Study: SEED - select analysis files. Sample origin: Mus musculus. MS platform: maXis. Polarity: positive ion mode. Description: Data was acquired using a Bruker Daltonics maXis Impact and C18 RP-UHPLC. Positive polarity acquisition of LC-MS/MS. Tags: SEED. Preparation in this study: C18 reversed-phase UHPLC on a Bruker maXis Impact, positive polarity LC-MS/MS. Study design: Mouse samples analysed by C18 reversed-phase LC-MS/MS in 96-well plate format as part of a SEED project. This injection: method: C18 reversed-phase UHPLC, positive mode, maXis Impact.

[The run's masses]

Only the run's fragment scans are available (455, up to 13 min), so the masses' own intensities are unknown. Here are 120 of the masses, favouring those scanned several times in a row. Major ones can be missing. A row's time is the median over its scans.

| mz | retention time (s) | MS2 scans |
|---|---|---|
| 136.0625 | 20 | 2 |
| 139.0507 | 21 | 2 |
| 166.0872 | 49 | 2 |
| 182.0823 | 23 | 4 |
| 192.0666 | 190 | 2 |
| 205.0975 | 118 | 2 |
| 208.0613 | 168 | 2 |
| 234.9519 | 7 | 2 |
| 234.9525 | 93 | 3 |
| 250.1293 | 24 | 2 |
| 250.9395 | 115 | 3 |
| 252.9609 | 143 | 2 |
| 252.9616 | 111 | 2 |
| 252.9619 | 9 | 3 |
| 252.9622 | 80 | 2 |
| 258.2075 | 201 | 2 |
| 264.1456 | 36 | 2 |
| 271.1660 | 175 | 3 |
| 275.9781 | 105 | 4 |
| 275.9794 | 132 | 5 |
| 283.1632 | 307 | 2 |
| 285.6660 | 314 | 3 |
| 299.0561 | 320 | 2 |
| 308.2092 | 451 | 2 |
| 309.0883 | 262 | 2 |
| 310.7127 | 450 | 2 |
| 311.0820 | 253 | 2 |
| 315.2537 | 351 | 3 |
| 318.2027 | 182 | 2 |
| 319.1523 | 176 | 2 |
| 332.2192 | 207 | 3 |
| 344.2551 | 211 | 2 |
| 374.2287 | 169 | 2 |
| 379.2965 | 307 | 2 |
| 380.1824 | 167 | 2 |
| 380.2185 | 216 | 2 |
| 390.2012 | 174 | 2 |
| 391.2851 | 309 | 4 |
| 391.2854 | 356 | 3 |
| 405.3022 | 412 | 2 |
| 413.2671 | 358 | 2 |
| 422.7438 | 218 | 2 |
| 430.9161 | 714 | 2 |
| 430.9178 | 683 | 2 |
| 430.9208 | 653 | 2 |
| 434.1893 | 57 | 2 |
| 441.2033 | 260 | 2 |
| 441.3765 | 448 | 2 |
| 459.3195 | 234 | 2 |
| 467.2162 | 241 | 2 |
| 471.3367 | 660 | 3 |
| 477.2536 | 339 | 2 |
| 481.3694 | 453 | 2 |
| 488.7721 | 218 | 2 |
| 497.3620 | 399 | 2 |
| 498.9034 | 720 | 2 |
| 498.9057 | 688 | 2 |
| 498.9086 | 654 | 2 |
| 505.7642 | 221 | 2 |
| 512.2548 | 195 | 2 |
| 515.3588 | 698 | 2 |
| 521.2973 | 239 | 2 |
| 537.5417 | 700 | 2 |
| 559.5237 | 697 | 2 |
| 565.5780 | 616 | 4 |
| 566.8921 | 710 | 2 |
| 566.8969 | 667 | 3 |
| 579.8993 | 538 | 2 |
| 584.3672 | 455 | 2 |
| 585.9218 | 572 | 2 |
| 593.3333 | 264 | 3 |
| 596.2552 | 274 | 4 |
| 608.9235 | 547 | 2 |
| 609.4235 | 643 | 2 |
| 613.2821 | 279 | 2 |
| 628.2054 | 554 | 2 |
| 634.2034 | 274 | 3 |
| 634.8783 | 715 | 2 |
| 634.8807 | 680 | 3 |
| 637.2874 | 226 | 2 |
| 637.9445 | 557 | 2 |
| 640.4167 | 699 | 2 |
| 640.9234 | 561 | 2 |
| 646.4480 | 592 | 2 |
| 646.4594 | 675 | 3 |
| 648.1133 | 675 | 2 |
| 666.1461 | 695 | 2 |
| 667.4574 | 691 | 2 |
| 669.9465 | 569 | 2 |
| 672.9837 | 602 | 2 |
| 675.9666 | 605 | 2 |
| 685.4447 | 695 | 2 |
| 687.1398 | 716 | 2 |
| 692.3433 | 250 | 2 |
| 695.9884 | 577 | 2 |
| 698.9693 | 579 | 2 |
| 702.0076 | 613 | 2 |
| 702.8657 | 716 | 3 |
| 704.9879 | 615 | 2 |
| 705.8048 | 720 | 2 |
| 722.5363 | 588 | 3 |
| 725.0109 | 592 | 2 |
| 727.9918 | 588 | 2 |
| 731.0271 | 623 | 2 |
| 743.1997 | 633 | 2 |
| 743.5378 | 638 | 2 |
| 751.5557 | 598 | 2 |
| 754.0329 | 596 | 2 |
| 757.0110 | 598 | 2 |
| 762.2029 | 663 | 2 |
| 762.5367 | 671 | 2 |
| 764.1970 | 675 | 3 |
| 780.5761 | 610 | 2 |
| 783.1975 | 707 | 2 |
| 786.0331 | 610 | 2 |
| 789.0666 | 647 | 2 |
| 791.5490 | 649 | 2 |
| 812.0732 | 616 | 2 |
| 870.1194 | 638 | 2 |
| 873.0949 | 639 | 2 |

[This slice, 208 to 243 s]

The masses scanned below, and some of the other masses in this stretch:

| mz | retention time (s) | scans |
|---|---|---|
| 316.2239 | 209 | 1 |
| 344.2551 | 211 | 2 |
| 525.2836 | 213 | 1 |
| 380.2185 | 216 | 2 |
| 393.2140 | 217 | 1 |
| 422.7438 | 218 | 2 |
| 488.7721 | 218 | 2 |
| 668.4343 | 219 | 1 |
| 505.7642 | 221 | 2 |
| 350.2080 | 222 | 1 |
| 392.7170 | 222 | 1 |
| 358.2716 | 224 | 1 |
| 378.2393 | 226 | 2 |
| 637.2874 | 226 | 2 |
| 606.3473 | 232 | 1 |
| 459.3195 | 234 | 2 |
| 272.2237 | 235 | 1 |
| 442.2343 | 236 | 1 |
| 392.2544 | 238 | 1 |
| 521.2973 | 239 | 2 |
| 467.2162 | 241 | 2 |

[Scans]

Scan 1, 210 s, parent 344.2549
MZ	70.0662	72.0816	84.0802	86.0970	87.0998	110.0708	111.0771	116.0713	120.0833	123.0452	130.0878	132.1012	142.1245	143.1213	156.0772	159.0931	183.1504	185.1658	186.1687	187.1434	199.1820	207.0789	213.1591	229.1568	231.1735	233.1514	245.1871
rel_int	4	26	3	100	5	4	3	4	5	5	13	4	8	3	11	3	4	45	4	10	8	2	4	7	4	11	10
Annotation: Ion C17H34N3O4+, likely [M+H]+ of C17H33N3O4; structure open. (p = 0.95).
Structure candidates for C17H33N3O4 [M+H]+, most likely first: Val-Ile-Ile, CCC(C)C(NC(=O)C(NC(=O)C(N)C(C)C)C(C)CC)C(=O)O, p=0.06; Val-Ile-Leu, CCC(C)C(NC(=O)C(N)C(C)C)C(=O)NC(CC(C)C)C(=O)O, p=0.04; Val-Leu-Ile, CCC(C)C(NC(=O)C(CC(C)C)NC(=O)C(N)C(C)C)C(=O)O, p=0.03; other, p=0.87
Peak formulas, by exact mass: 70.0662 = C4H8N+; 72.0816 = C4H10N+; 86.0970 = C5H12N+; 116.0713 = C5H10NO2+; 123.0452 = C7H7O2+; 130.0878 = C6H12NO2+; 142.1245 = C8H16NO+; 156.0772 = C6H10N3O2+ (C11H24O2 lost); 185.1658 = C10H21N2O+ (C7H13NO3 lost); 199.1820 = C11H23N2O+ (C6H11NO3 lost); 229.1568 = C11H21N2O3+ (C6H13NO lost); 233.1514 = C10H21N2O4+ (C7H13N lost); 245.1871 = C12H25N2O3+ (C5H9NO lost)

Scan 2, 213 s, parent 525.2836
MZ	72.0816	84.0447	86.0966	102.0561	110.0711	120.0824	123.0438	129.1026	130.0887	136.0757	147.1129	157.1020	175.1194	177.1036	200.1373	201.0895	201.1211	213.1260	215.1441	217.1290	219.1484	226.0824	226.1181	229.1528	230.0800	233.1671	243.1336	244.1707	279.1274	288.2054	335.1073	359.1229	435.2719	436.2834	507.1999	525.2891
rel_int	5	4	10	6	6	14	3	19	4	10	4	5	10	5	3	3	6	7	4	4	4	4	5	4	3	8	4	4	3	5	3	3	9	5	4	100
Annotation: Low-mass fragments fit 157.1020 C12H13+, 147.1129 C6H15N2O2+, 120.0824 C8H10N+, 102.0561 C4H8NO2+, 86.0966 C5H12N+, 84.0447 C4H6NO+, 72.0816 C4H10N+.

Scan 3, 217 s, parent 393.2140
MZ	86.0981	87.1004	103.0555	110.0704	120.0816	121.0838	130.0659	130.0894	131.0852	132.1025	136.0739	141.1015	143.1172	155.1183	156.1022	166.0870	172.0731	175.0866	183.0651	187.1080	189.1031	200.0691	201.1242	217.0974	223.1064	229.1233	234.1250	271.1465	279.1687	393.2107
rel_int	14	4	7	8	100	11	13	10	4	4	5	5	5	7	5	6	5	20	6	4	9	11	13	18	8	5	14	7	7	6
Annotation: Ion C19H29N4O5+, likely [M+H]+ of C19H28N4O5; structure open. (p = 0.97). Likely class: Polypeptides.
Peak formulas, by exact mass: 86.0981 = C5H12N+; 103.0555 = C8H7+; 120.0816 = C8H10N+; 130.0659 = C9H8N+; 131.0852 = C10H11+; 132.1025 = C6H14NO2+; 155.1183 = C8H15N2O+; 156.1022 = C8H14NO2+; 166.0870 = C9H12NO2+; 172.0731 = C6H10N3O3+; 175.0866 = C10H11N2O+; 183.0651 = C9H11O4+; 187.1080 = C8H15N2O3+; 189.1031 = C11H13N2O+; 201.1242 = C9H17N2O3+ (C10H12N2O2 lost); 217.0974 = C12H13N2O2+ (C7H16N2O3 lost); 223.1064 = C6H15N4O5+ (C13H14 lost); 229.1233 = C15H17O2+ (C4H12N4O3 lost); 234.1250 = C12H16N3O2+ (C7H13NO3 lost); 271.1465 = C16H19N2O2+ (C3H10N2O3 lost); 279.1687 = C10H23N4O5+ (C9H6 lost); 393.2107 = C19H29N4O5+ (precursor)

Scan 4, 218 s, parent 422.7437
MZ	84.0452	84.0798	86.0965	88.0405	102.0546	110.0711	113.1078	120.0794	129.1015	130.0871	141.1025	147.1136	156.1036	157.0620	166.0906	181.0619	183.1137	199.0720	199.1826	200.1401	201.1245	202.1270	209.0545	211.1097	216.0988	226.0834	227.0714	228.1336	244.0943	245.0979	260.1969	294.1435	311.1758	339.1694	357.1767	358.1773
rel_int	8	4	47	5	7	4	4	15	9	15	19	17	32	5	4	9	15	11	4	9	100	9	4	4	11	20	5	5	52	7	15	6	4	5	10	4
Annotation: Low-mass fragments fit 156.1036 C8H14NO2+, 102.0546 C4H8NO2+, 88.0405 C3H6NO2+, 86.0965 C5H12N+, 84.0452 C4H6NO+.

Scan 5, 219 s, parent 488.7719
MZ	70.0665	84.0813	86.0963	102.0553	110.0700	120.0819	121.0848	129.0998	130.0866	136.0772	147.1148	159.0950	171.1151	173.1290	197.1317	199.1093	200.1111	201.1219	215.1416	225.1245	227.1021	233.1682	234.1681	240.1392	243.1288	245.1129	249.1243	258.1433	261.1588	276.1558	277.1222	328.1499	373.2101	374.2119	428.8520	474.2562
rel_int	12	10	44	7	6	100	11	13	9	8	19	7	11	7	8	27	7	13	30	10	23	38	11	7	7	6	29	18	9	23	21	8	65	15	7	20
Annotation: Low-mass fragments fit 136.0772 C8H10NO+, 120.0819 C8H10N+, 102.0553 C4H8NO2+, 86.0963 C5H12N+, 84.0813 C5H10N+, 70.0665 C4H8N+.

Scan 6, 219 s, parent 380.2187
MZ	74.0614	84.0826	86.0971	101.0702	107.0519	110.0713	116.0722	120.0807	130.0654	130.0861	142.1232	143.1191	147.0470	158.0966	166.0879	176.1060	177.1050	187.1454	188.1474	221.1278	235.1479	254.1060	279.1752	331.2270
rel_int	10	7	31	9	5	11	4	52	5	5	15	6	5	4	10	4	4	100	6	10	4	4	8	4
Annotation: Tentatively Thr-Ile-Phe, CCC(C)C(NC(=O)C(N)C(C)O)C(=O)NC(Cc1ccccc1)C(=O)O or a related isomer (C19H29N3O5, [M+H]+). (p = 0.52). Likely class: Polypeptides.
Structure candidates for C19H29N3O5 [M+H]+, most likely first: Thr-Ile-Phe, CCC(C)C(NC(=O)C(N)C(C)O)C(=O)NC(Cc1ccccc1)C(=O)O, p=0.44; Thr-Leu-Phe, CC(C)CC(NC(=O)C(N)C(C)O)C(=O)NC(Cc1ccccc1)C(=O)O, p=0.07; other, p=0.49
Peak formulas, by exact mass: 74.0614 = C3H8NO+; 86.0971 = C5H12N+; 101.0702 = C4H9N2O+; 110.0713 = C5H8N3+; 120.0807 = C8H10N+; 130.0654 = C9H8N+; 130.0861 = C6H12NO2+; 142.1232 = C8H16NO+; 143.1191 = C7H15N2O+; 158.0966 = C11H12N+; 166.0879 = C9H12NO2+; 187.1454 = C9H19N2O2+ (C10H11NO3 lost); 221.1278 = C12H17N2O2+ (C7H13NO3 lost)

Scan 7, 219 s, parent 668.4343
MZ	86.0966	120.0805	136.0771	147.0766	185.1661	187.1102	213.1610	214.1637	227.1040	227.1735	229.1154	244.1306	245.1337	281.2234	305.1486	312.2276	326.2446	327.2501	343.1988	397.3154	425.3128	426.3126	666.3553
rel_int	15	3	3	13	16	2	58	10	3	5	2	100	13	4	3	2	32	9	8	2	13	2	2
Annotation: Ion C32H58N7O8+, likely [M+H]+ of C32H57N7O8; structure open. (p = 0.89).
Peak formulas, by exact mass: 86.0966 = C5H12N+; 147.0766 = C5H11N2O3+; 185.1661 = C10H21N2O+; 213.1610 = C11H21N2O2+; 281.2234 = C16H29N2O2+; 326.2446 = C17H32N3O3+; 343.1988 = C15H27N4O5+

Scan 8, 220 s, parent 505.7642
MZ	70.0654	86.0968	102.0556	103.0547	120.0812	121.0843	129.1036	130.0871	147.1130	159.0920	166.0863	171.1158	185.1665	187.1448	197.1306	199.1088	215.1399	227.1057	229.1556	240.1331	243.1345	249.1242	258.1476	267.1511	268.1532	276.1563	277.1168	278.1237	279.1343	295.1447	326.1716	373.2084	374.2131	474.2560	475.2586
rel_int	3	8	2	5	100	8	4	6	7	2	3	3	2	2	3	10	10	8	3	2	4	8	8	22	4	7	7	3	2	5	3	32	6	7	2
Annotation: Low-mass fragments fit 147.1130 C6H15N2O2+, 120.0812 C8H10N+, 86.0968 C5H12N+.

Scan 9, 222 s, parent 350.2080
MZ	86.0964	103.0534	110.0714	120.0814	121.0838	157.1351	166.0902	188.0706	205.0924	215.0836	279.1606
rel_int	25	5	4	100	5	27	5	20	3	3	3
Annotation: Ion C18H28N3O4+, likely [M+H]+ of C18H27N3O4; structure open. (p = 0.98).
Structure candidates for C18H27N3O4 [M+H]+, most likely first: Phe-Ala-Ile, CCC(C)C(NC(=O)C(C)NC(=O)C(N)Cc1ccccc1)C(=O)O, p=0.10; Ala-Phe-Leu, CC(C)CC(NC(=O)C(Cc1ccccc1)NC(=O)C(C)N)C(=O)O, p=0.05; other, p=0.85
Peak formulas, by exact mass: 86.0964 = C5H12N+; 110.0714 = C5H8N3+; 120.0814 = C8H10N+; 157.1351 = C8H17N2O+ (C10H11NO3 lost); 188.0706 = C11H10NO2+ (C7H18N2O2 lost)

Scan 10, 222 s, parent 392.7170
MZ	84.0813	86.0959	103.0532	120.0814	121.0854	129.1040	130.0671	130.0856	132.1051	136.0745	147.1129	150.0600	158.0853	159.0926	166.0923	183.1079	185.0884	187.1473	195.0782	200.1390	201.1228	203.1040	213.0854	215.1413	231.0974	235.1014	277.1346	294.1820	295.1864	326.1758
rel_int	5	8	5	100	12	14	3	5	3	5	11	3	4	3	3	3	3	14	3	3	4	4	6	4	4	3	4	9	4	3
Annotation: Low-mass fragments fit 147.1129 C6H15N2O2+, 129.1040 C6H13N2O+, 120.0814 C8H10N+, 86.0959 C5H12N+.

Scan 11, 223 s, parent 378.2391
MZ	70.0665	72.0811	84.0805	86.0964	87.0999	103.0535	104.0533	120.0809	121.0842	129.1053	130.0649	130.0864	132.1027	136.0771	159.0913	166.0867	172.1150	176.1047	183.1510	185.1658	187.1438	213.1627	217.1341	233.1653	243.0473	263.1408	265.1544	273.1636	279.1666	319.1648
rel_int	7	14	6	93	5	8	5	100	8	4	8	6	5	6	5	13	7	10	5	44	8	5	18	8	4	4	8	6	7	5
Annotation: Ion C20H32N3O4+, likely [M+H]+ of C20H31N3O4; structure open. (p = 0.95).
Structure candidates for C20H31N3O4 [M+H]+, most likely first: Val-Leu-Phe, CC(C)CC(NC(=O)C(N)C(C)C)C(=O)NC(Cc1ccccc1)C(=O)O, p=0.19; Val-Ile-Phe, CCC(C)C(NC(=O)C(N)C(C)C)C(=O)NC(Cc1ccccc1)C(=O)O, p=0.08; other, p=0.73
Peak formulas, by exact mass: 70.0665 = C4H8N+; 72.0811 = C4H10N+; 84.0805 = C5H10N+; 86.0964 = C5H12N+; 103.0535 = C8H7+; 120.0809 = C8H10N+; 130.0649 = C9H8N+; 130.0864 = C6H12NO2+; 132.1027 = C6H14NO2+; 136.0771 = C8H10NO+; 159.0913 = C10H11N2+; 166.0867 = C9H12NO2+; 176.1047 = C6H14N3O3+; 183.1510 = C10H19N2O+ (C10H13NO3 lost); 185.1658 = C10H21N2O+ (C10H11NO3 lost); 187.1438 = C9H19N2O2+ (C11H13NO2 lost); 217.1341 = C13H17N2O+ (C7H15NO3 lost); 233.1653 = C14H21N2O+ (C6H11NO3 lost); 263.1408 = C14H19N2O3+ (C6H13NO lost); 265.1544 = C14H21N2O3+ (C6H11NO lost); 319.1648 = C17H23N2O4+ (C3H9N lost)

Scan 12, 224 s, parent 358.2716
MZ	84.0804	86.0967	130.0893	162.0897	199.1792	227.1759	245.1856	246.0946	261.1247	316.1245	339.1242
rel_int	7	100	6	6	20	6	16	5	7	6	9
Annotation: Ion C18H36N3O4+, likely [M+H]+ of C18H35N3O4; structure open. (p = 0.95).
Structure candidates for C18H35N3O4 [M+H]+, most likely first: Leu-leu-leu, CC(C)CC(N)C(=O)NC(CC(C)C)C(=O)NC(CC(C)C)C(=O)O, p=0.15; Ile-Ile-Ile, CCC(C)C(N)C(=O)NC(C(=O)NC(C(=O)O)C(C)CC)C(C)CC, p=0.04; other, p=0.81
Peak formulas, by exact mass: 84.0804 = C5H10N+; 86.0967 = C5H12N+; 227.1759 = C12H23N2O2+ (C6H13NO2 lost); 245.1856 = C12H25N2O3+ (C6H11NO lost)

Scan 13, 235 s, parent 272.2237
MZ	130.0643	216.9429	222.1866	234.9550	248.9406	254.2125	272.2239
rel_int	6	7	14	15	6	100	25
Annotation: Tentatively COC(=O)CCCCCCCC1CCC(O)C(C)N1 (C15H29NO3, [M+H]+). (p = 0.52).
Structure candidates for C15H29NO3 [M+H]+, most likely first: COC(=O)CCCCCCCC1CCC(O)C(C)N1, p=0.52; other, p=0.48
Peak formulas, by exact mass: 222.1866 = C14H24NO+; 254.2125 = C15H28NO2+ (H2O lost); 272.2239 = C15H30NO3+ (precursor)

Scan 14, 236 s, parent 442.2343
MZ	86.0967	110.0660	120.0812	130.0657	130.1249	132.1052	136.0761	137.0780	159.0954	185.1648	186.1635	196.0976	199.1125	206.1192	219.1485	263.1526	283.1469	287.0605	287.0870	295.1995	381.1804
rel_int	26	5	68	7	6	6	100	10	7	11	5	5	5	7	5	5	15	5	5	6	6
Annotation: Ion C24H32N3O5+, likely [M+H]+ of C24H31N3O5; structure open. (p = 0.95).
Structure candidates for C24H31N3O5 [M+H]+, most likely first: Tyr-Phe-Leu, CC(C)CC(NC(=O)C(Cc1ccccc1)NC(=O)C(N)Cc1ccc(O)cc1)C(=O)O, p=0.09; Phe-Tyr-Leu, CC(C)CC(NC(=O)C(Cc1ccc(O)cc1)NC(=O)C(N)Cc1ccccc1)C(=O)O, p=0.08; Phe-Tyr-Ile, CCC(C)C(NC(=O)C(Cc1ccc(O)cc1)NC(=O)C(N)Cc1ccccc1)C(=O)O, p=0.06; Tyr-Phe-Ile, CCC(C)C(NC(=O)C(Cc1ccccc1)NC(=O)C(N)Cc1ccc(O)cc1)C(=O)O, p=0.04; other, p=0.73
Peak formulas, by exact mass: 86.0967 = C5H12N+; 120.0812 = C8H10N+; 130.0657 = C9H8N+; 136.0761 = C8H10NO+; 185.1648 = C10H21N2O+; 196.0976 = C10H14NO3+; 199.1125 = C14H15O+; 206.1192 = C12H16NO2+; 219.1485 = C13H19N2O+; 283.1469 = C17H19N2O2+ (C7H13NO3 lost); 381.1804 = C22H25N2O4+ (C2H7NO lost)

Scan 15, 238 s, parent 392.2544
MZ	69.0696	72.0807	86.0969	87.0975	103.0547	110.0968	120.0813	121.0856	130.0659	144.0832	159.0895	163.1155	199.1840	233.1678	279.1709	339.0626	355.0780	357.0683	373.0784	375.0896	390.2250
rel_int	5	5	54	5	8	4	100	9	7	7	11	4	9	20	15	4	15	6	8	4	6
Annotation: Tentatively Phe-Leu-Ile, CCC(C)C(NC(=O)C(CC(C)C)NC(=O)C(N)Cc1ccccc1)C(=O)O or a related isomer (C21H33N3O4, [M+H]+). (p = 0.52).
Peak formulas, by exact mass: 69.0696 = C5H9+; 72.0807 = C4H10N+; 86.0969 = C5H12N+; 103.0547 = C8H7+; 110.0968 = C7H12N+; 120.0813 = C8H10N+; 130.0659 = C9H8N+; 279.1709 = C15H23N2O3+ (C6H11NO lost)

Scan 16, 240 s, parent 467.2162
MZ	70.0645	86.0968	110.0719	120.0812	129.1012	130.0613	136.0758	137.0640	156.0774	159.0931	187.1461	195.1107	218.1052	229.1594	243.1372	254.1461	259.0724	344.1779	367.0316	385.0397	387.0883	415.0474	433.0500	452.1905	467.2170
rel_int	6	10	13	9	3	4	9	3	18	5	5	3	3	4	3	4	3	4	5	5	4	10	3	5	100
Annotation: Ion C24H32N2NaO6+, likely [M+Na]+ of C24H32N2O6; structure open. Another ion of the same compound would help confirm this. (p = 0.78).
Peak formulas, by exact mass: 70.0645 = C4H8N+; 86.0968 = C5H12N+; 120.0812 = C8H10N+; 136.0758 = C8H10NO+; 159.0931 = C10H11N2+; 195.1107 = C8H16N2NaO2+; 229.1594 = C16H21O+; 344.1779 = C22H25NaO2+•; 452.1905 = C23H29N2NaO6+•; 467.2170 = C24H32N2NaO6+ (precursor)

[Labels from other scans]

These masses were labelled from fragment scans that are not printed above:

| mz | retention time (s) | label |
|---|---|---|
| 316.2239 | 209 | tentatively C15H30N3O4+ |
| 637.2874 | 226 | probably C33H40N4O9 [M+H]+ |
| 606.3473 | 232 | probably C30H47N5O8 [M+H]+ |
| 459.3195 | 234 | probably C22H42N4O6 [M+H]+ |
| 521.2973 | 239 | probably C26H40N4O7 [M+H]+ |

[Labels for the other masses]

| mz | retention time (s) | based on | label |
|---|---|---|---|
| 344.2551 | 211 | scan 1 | probably C17H33N3O4 [M+H]+ |
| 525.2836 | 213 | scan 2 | unassigned |
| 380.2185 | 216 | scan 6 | tentatively Thr-Ile-Phe or an isomer, C19H29N3O5 [M+H]+ |
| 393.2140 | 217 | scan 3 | probably C19H28N4O5 [M+H]+ |
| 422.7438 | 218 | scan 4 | unassigned |
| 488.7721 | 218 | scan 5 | unassigned |
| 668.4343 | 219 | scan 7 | probably C32H57N7O8 [M+H]+ |
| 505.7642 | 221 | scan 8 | unassigned |
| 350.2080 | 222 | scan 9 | probably C18H27N3O4 [M+H]+ |
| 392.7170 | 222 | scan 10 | unassigned |
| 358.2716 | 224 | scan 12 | probably C18H35N3O4 [M+H]+ |
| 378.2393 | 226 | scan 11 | probably C20H31N3O4 [M+H]+ |
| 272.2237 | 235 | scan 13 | tentatively COC(=O)CCCCCCCC1CCC(O)C(C)N1, C15H29NO3 [M+H]+ |
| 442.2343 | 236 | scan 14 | probably C24H31N3O5 [M+H]+ |
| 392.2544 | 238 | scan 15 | tentatively Phe-Leu-Ile or an isomer, C21H33N3O4 [M+H]+ |
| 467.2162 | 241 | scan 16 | probably C24H32N2O6 [M+Na]+ |